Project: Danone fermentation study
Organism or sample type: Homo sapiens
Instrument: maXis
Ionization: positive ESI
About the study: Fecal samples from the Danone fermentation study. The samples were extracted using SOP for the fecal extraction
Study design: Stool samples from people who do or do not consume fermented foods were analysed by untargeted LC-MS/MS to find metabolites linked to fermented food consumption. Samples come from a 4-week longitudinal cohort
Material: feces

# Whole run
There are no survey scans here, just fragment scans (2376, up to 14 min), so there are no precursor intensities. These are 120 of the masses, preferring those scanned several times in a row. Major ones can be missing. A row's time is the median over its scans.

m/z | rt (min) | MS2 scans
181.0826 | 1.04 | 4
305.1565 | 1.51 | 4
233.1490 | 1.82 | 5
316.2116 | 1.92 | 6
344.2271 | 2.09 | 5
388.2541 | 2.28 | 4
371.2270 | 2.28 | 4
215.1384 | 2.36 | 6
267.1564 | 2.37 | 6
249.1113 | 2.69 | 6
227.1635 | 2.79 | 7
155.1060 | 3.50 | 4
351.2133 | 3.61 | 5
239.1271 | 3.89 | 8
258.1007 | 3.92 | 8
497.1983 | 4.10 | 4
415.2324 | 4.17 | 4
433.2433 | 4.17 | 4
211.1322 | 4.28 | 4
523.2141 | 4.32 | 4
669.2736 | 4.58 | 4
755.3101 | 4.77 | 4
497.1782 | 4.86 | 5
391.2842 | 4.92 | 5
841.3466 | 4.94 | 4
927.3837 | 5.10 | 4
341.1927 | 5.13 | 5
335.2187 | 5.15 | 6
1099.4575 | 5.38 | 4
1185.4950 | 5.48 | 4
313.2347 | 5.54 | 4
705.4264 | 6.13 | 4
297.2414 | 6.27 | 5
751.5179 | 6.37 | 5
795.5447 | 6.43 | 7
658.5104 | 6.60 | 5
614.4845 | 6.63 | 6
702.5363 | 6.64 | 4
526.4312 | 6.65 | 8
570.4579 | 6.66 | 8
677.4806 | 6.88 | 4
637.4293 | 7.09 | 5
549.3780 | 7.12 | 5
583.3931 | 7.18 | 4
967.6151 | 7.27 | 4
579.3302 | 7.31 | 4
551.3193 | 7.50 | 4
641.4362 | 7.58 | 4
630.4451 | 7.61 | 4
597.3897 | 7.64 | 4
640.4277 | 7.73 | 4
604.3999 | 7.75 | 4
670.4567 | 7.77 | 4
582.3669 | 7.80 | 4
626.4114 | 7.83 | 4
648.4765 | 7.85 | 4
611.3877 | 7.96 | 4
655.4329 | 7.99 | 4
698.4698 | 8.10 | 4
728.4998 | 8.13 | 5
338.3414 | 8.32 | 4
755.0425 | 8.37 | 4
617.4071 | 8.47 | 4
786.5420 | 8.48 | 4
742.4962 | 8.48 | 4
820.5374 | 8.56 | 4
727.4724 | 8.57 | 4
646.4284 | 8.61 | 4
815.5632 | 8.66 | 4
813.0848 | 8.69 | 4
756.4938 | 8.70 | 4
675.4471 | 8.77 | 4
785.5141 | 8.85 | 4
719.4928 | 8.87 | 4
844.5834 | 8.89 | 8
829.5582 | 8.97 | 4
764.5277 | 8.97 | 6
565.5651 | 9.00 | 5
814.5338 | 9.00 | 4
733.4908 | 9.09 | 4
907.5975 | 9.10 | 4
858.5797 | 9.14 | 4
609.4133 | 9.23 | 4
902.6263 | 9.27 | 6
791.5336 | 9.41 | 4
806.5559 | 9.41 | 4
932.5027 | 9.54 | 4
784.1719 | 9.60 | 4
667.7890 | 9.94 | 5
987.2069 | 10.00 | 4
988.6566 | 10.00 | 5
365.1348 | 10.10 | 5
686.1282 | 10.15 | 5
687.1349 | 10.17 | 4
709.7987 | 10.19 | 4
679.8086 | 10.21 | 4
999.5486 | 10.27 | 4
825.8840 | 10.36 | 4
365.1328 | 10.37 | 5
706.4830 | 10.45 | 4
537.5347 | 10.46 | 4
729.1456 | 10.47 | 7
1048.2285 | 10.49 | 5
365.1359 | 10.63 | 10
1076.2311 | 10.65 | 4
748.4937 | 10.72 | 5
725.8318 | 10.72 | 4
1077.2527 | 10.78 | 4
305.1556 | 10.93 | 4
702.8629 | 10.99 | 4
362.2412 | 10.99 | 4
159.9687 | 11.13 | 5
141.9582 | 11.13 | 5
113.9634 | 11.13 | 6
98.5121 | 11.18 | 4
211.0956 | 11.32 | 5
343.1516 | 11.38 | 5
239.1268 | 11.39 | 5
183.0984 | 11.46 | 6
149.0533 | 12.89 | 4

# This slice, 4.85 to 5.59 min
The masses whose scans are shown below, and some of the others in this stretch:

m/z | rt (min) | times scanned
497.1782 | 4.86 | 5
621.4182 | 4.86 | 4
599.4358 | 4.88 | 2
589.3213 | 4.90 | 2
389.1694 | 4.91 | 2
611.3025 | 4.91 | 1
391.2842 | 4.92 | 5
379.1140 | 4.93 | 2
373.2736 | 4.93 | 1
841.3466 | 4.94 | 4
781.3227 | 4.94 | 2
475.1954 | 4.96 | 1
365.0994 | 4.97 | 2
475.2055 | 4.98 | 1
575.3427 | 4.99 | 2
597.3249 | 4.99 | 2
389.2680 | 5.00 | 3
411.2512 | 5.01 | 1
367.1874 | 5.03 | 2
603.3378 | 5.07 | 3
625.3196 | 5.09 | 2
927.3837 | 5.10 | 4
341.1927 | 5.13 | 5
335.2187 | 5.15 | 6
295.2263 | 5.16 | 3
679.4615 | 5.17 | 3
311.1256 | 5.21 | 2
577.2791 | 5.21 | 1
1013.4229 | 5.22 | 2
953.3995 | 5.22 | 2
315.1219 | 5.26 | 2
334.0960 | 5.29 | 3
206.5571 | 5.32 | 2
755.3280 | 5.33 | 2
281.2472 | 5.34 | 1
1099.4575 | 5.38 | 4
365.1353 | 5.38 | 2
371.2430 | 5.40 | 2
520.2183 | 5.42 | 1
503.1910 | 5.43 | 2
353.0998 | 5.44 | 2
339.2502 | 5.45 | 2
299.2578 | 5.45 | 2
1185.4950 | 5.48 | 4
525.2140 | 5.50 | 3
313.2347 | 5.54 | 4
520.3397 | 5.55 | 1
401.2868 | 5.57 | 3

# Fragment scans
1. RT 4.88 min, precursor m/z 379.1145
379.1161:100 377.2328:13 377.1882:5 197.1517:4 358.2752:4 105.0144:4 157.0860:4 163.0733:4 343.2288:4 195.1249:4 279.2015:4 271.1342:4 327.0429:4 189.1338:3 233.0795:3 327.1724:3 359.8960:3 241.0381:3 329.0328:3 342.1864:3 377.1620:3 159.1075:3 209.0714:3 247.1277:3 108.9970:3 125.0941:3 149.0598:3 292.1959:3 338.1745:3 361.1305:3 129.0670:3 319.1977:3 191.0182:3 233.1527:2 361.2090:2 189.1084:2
Ion formula probably C20H20NaO6+.

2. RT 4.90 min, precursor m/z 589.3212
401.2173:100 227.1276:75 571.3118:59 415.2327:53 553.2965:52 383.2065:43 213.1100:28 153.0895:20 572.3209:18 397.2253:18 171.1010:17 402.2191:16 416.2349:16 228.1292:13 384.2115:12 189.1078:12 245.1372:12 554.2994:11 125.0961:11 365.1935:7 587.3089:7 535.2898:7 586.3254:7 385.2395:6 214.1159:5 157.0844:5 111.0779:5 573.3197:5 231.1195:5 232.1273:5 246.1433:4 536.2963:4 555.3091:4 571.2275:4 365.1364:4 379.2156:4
Ion formula probably C29H49O12+.
Peak formulas, by exact mass: 572.3209 C29H48O11+• | 571.3118 C29H47O11+ | 535.2898 C29H43O9+ | 415.2327 C21H35O8+ | 401.2173 C20H33O8+ | 383.2065 C20H31O7+ | 365.1935 C20H29O6+ | 245.1372 C12H21O5+ | 227.1276 C12H19O4+ | 171.1010 C9H15O3+ | 125.0961 C8H13O+

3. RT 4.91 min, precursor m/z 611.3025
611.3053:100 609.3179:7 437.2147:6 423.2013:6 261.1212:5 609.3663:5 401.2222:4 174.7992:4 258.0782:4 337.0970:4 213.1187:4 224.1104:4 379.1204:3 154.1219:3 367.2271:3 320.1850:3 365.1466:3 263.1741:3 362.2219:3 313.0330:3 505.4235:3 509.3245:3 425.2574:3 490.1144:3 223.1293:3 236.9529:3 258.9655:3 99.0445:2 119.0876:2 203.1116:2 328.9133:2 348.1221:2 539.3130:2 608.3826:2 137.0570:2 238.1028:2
Composition C29H48NaO12+; not identified further. This scan alone may not settle the call.

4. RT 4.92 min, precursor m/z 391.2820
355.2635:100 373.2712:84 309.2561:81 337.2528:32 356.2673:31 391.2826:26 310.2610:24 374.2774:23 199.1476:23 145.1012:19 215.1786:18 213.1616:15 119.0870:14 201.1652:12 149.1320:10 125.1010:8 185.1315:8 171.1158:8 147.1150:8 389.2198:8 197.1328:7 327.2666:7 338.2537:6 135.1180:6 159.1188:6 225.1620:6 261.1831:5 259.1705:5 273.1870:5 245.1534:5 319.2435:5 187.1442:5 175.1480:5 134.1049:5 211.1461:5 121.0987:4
Level 3: C24H38O4 | [M+H]+ | 12-Ketolithocholic acid or isomer | C1C(O)CCC2(C)C1CCC1C2CC(=O)C2(C)C(C(C)CCC(=O)O)CCC12. Compound class: Lipids and lipid-like molecules > Steroids and steroid derivatives.
Peak formulas, by exact mass: 391.2826 C24H39O4+ precursor | 373.2712 C24H37O3+ | 355.2635 C24H35O2+ | 337.2528 C24H33O+ | 327.2666 C23H35O+ | 319.2435 C24H31+ | 309.2561 C23H33+ | 261.1831 C17H25O2+ | 245.1534 C16H21O2+ | 215.1786 C16H23+ | 199.1476 C15H19+ | 149.1320 C11H17+ | 145.1012 C11H13+

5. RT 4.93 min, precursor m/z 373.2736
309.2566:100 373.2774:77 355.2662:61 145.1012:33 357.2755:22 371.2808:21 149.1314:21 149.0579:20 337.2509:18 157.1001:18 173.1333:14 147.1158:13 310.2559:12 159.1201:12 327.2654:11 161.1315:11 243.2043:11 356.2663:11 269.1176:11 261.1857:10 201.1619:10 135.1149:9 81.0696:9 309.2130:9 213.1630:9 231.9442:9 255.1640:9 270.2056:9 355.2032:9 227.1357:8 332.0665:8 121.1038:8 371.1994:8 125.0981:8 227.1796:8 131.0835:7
Elutes with scan 4, and together they fit one molecule, C24H38O4, as [M+H]+ there and [M+H-H2O]+ here. Without that clue: Neutral losses: 2 H2O to 337.2509, CH2O2 + H2O to 309.2566. By mass alone: 161.1315 C12H17+, 157.1001 C12H13+, 149.1314 C11H17+, 147.1158 C11H15+, 145.1012 C11H13+, 81.0696 C6H9+.

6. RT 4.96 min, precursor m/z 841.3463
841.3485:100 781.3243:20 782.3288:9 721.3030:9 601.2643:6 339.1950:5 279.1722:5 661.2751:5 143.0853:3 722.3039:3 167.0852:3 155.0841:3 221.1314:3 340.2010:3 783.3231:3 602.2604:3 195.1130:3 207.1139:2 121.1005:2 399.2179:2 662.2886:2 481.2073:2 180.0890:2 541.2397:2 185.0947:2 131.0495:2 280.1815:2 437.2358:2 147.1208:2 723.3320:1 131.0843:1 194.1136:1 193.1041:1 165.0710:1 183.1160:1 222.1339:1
Ion formula probably C38H58NaO19+. This scan alone may not settle the call.
Peak formulas, by exact mass: 841.3485 C38H58NaO19+ precursor | 781.3243 C36H54NaO17+ | 662.2886 C32H47NaO13+• | 541.2397 C28H38NaO9+ | 481.2073 C24H33O10+ | 399.2179 C24H31O5+ | 339.1950 C22H27O3+ | 279.1722 C18H24NaO+ | 221.1314 C17H17+ | 183.1160 C14H15+ | 167.0852 C13H11+ | 143.0853 C11H11+ | 131.0495 C9H7O+ | 121.1005 C9H13+

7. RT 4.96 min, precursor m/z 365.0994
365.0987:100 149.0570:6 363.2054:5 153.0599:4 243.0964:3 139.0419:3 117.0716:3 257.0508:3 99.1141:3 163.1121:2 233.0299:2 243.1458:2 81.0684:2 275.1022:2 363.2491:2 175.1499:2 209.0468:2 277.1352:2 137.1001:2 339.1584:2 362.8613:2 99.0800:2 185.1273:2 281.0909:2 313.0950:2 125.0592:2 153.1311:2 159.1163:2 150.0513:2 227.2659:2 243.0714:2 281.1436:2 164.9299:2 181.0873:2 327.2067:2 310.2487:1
Ion formula probably C19H18NaO6+. This scan alone may not settle the call.

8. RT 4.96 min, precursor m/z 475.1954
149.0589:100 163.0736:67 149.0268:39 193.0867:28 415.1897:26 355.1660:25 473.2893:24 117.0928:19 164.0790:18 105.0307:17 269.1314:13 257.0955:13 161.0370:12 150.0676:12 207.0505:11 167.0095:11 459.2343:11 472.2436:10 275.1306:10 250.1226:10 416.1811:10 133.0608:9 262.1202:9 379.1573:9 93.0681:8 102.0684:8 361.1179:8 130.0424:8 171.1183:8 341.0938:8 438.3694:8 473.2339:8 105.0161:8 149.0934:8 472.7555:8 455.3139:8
Ion formula probably C25H31O9+. This scan alone may not settle the call.

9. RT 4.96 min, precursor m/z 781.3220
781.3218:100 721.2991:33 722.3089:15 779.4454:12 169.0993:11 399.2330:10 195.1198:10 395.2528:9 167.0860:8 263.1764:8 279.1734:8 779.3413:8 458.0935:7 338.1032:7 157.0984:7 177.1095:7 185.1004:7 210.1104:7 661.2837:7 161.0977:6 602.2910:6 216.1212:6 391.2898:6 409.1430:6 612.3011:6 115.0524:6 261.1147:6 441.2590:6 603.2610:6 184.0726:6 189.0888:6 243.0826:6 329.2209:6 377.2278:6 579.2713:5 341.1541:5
Ion formula probably C36H54NaO17+. This scan alone may not settle the call.
Peak formulas, by exact mass: 781.3218 C36H54NaO17+ precursor | 722.3089 C34H51NaO15+• | 721.2991 C34H50NaO15+ | 612.3011 C27H48O15+• | 441.2590 C25H38NaO5+ | 409.1430 C27H21O4+ | 395.2528 C24H36NaO3+ | 341.1541 C24H21O2+ | 279.1734 C20H23O+ | 243.0826 C9H16NaO6+ | 189.0888 C10H14NaO2+ | 167.0860 C13H11+

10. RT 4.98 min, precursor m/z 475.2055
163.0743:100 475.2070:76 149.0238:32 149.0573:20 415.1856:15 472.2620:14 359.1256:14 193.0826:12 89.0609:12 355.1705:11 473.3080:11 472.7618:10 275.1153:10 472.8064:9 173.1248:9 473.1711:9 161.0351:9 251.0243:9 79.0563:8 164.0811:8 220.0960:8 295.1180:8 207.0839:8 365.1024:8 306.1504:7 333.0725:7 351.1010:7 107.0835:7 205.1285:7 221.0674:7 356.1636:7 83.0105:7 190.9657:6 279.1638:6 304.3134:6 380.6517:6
Neutral losses: C2H4O2 to 415.1856.

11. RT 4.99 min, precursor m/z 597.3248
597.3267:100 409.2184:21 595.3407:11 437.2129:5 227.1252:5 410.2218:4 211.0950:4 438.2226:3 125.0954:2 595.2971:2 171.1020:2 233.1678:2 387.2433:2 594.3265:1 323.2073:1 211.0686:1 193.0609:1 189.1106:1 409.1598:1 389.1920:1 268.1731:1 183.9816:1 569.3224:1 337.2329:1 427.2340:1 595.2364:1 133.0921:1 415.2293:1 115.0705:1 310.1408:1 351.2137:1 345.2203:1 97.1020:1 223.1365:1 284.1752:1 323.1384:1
Ion formula probably C29H50NaO11+.
Peak formulas, by exact mass: 597.3267 C29H50NaO11+ precursor | 438.2226 C21H35NaO8+• | 437.2129 C21H34NaO8+ | 427.2340 C22H35O8+ | 415.2293 C19H36NaO8+ | 409.2184 C20H34NaO7+ | 389.1920 C20H30NaO6+ | 351.2137 C18H32NaO5+ | 337.2329 C18H34NaO4+ | 323.2073 C15H31O7+ | 227.1252 C10H20NaO4+ | 171.1020 C9H15O3+ | 125.0954 C8H13O+ | 97.1020 C7H13+

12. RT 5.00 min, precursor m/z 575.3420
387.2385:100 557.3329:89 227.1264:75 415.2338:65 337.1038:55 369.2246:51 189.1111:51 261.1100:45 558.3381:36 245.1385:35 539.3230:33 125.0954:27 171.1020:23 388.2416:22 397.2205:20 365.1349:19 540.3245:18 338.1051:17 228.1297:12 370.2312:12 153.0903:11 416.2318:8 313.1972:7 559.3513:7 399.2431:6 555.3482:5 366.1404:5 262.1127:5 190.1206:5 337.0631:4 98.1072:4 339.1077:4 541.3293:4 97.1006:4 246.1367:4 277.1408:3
Ion formula probably C29H51O11+.
Peak formulas, by exact mass: 557.3329 C29H49O10+ | 539.3230 C29H47O9+ | 415.2338 C21H35O8+ | 397.2205 C21H33O7+ | 387.2385 C20H35O7+ | 369.2246 C20H33O6+ | 245.1385 C12H21O5+ | 227.1264 C12H19O4+ | 189.1111 C9H17O4+ | 171.1020 C9H15O3+ | 153.0903 C9H13O2+ | 125.0954 C8H13O+

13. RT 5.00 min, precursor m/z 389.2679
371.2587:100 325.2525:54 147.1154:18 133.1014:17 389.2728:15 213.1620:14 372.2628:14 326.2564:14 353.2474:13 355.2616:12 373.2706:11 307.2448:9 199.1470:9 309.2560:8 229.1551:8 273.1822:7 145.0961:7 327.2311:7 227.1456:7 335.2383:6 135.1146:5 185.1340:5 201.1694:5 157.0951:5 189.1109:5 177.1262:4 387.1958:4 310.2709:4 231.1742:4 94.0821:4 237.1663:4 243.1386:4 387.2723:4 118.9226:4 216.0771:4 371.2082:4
[M+H]+ of C24H36O4; a weak lead is 3,12-Diketocholanic acid, CC(CCC(=O)O)C1CCC2C3CCC4CC(=O)CCC4(C)C3CC(=O)C12C or something close to it. Class: Steroids and steroid derivatives.
Peak formulas, by exact mass: 371.2587 C24H35O3+ | 353.2474 C24H33O2+ | 335.2383 C24H31O+ | 327.2311 C22H31O2+ | 325.2525 C23H33O+ | 309.2560 C23H33+ | 231.1742 C16H23O+ | 199.1470 C15H19+ | 189.1109 C9H17O4+ | 177.1262 C12H17O+ | 133.1014 C10H13+
Structure candidates for C24H36O4 [M+H]+, most likely first: 3,12-Diketocholanic acid, CC(CCC(=O)O)C1CCC2C3CCC4CC(=O)CCC4(C)C3CC(=O)C12C 32% | 7,12-Dioxo-5beta-cholan-24-oic acid, CC(CCC(=O)O)C1CCC2C3C(=O)CC4CCCCC4(C)C3CC(=O)C12C 5% | other 63%

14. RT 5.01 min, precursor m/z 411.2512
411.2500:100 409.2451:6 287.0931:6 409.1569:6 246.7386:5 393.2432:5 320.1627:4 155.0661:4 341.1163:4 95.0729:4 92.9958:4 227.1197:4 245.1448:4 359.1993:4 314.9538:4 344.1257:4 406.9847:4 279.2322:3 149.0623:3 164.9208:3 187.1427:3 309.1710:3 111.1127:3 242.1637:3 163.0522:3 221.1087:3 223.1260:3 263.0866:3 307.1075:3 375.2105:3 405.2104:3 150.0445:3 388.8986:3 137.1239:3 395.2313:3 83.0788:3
Appears at about the same time as scan 13, and together they fit one molecule, C24H36O4, as [M+H]+ there and [M+Na]+ here. The ion is then C24H36NaO4+.

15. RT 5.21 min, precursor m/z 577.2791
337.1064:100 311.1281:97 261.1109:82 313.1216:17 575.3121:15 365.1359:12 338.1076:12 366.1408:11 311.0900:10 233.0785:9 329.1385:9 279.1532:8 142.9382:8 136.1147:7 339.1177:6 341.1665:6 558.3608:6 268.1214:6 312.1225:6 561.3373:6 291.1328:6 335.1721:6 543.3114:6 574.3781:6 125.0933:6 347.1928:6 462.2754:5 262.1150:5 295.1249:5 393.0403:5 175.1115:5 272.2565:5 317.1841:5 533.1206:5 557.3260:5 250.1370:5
Ion formula probably C34H41O8+.
Peak formulas, by exact mass: 365.1359 C22H21O5+ | 337.1064 C20H17O5+ | 329.1385 C19H21O5+ | 313.1216 C22H17O2+ | 311.1281 C19H19O4+ | 311.0900 C18H15O5+ | 261.1109 C15H17O4+ | 175.1115 C12H15O+

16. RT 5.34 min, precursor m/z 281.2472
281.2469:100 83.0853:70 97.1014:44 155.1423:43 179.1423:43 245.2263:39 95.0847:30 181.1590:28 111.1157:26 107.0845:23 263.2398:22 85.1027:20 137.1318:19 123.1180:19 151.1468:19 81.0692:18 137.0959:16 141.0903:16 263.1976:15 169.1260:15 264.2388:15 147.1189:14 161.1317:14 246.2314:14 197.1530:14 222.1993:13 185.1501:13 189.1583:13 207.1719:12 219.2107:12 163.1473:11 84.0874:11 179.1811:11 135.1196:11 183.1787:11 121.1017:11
Composition C18H33O2+; not identified further.
Peak formulas, by exact mass: 281.2469 C18H33O2+ precursor | 245.2263 C18H29+ | 219.2107 C16H27+ | 197.1530 C12H21O2+ | 181.1590 C12H21O+ | 179.1423 C12H19O+ | 163.1473 C12H19+ | 155.1423 C10H19O+ | 141.0903 C8H13O2+ | 137.1318 C10H17+ | 137.0959 C9H13O+ | 121.1017 C9H13+ | 111.1157 C8H15+ | 107.0845 C8H11+ | 97.1014 C7H13+ | 95.0847 C7H11+ | 83.0853 C6H11+ | 81.0692 C6H9+

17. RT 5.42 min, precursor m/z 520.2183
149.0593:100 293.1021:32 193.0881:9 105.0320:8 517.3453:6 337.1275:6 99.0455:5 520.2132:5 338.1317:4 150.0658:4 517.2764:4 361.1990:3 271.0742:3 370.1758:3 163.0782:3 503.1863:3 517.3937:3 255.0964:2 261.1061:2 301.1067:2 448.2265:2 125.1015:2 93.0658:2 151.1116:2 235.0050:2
Ion C26H34NO10+, likely [M+NH4]+ of C26H30O10; structure open. Class: Benzene and substituted derivatives.
Peak formulas, by exact mass: 520.2132 C26H34NO10+ precursor | 337.1275 C17H21O7+ | 293.1021 C15H17O6+ | 149.0593 C9H9O2+
Structure candidates for C26H30O10 [M+NH4]+, most likely first: O=C(CCC(=O)OCCOCCOC(=O)c1ccccc1)OCCOCCOC(=O)c1ccccc1 (in silico) 23% | other 77%

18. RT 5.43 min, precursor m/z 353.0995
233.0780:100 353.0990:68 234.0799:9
Ion C18H18NaO6+, likely [M+Na]+ of C18H18O6; structure open.
Peak formulas, by exact mass: 353.0990 C18H18NaO6+ precursor | 233.0780 C11H14NaO4+
Structure candidates for C18H18O6 [M+Na]+, most likely first: 4-(2-hydroxybenzoyl)oxybutyl 2-hydroxybenzoate, O=C(OCCCCOC(=O)c1ccccc1O)c1ccccc1O (in silico) 15% | 3-(2-hydroxybenzoyl)oxybutyl 2-hydroxybenzoate, CC(CCOC(=O)c1ccccc1O)OC(=O)c1ccccc1O 5% | other 80%

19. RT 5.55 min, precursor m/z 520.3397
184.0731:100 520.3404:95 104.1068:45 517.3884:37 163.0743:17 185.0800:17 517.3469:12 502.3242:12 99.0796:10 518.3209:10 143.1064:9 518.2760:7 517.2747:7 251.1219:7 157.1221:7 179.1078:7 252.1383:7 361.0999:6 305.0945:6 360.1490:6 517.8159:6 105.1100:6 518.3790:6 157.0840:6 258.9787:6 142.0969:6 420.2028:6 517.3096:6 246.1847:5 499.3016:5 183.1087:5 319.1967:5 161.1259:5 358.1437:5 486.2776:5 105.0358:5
lysophosphatidylcholine; LPC 18:2; C26H50NO7P; [M+H]+.
Peak formulas, by exact mass: 520.3404 C26H51NO7P+ precursor | 252.1383 C17H18NO+ | 246.1847 C16H24NO+ | 185.0800 C9H13O4+ | 184.0731 C5H15NO4P+ | 163.0743 C10H11O2+ | 157.1221 C9H17O2+ | 143.1064 C8H15O2+ | 104.1068 C5H14NO+ | 99.0796 C6H11O+

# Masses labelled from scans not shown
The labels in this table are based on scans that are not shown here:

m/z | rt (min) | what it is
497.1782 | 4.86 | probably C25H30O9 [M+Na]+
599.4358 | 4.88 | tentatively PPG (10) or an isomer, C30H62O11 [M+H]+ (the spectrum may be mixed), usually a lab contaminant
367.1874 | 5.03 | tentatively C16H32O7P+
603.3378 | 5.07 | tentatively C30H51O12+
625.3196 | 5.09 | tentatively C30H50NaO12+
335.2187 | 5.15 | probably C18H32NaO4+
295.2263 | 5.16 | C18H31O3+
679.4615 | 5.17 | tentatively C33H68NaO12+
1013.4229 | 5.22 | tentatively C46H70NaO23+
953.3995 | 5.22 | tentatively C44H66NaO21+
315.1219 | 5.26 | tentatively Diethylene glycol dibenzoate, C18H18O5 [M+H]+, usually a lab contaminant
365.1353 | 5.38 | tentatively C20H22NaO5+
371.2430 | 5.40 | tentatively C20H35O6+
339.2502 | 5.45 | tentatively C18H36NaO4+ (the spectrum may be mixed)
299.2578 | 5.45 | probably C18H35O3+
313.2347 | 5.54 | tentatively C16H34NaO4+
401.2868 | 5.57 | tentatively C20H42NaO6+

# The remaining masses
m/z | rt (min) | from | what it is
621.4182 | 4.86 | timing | probably [M+Na]+ of the molecule that gives 599.4358 (tentatively PPG (10) or an isomer), usually a lab contaminant
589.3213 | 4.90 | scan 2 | tentatively C29H49O12+
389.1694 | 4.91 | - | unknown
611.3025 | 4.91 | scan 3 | probably C29H48NaO12+
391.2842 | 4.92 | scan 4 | tentatively 12-Ketolithocholic acid or an isomer, C24H38O4 [M+H]+
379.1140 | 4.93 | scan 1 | tentatively C20H20NaO6+
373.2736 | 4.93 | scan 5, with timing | probably [M+H-H2O]+ of the molecule that gives 391.2842 (tentatively 12-Ketolithocholic acid or an isomer)
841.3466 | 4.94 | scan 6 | tentatively C38H58NaO19+
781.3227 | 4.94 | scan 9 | tentatively C36H54NaO17+
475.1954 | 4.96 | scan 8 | tentatively C25H31O9+
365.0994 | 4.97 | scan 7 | tentatively C19H18NaO6+
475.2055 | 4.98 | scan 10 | unknown
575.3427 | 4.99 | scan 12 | tentatively C29H51O11+
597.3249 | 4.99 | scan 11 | tentatively C29H50NaO11+
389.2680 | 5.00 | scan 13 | tentatively 3,12-Diketocholanic acid or an isomer, C24H36O4 [M+H]+
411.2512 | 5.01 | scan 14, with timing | probably [M+Na]+ of the molecule that gives 389.2680 (tentatively 3,12-Diketocholanic acid or an isomer)
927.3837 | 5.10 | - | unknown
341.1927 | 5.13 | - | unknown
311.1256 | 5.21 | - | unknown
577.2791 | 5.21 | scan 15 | tentatively C34H41O8+
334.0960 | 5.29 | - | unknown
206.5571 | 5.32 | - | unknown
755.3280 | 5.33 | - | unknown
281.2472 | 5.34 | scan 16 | C18H33O2+
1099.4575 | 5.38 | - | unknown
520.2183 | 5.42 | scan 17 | probably C26H30O10 [M+NH4]+
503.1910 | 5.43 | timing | probably [M+H]+ of the molecule that gives 520.2183 (C26H30O10)
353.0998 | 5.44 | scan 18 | probably C18H18O6 [M+Na]+
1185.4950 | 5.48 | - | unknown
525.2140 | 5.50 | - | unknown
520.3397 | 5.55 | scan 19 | LPC 18:2, C26H50NO7P [M+H]+

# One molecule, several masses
- At 4.88 min, 2 masses probably come from one molecule, tentatively PPG (10) or an isomer (C30H62O11), usually a lab contaminant: 599.4358 [M+H]+ and 621.4182 [M+Na]+.
- At 4.92 min, 2 masses probably come from one molecule, tentatively 12-Ketolithocholic acid or an isomer (C24H38O4): 391.2842 [M+H]+ and 373.2736 [M+H-H2O]+.
- At 5.00 min, 2 masses probably come from one molecule, tentatively 3,12-Diketocholanic acid or an isomer (C24H36O4): 389.2680 [M+H]+ and 411.2512 [M+Na]+.
- At 5.42 min, 2 masses probably come from one molecule, C26H30O10: 520.2183 [M+NH4]+ and 503.1910 [M+H]+.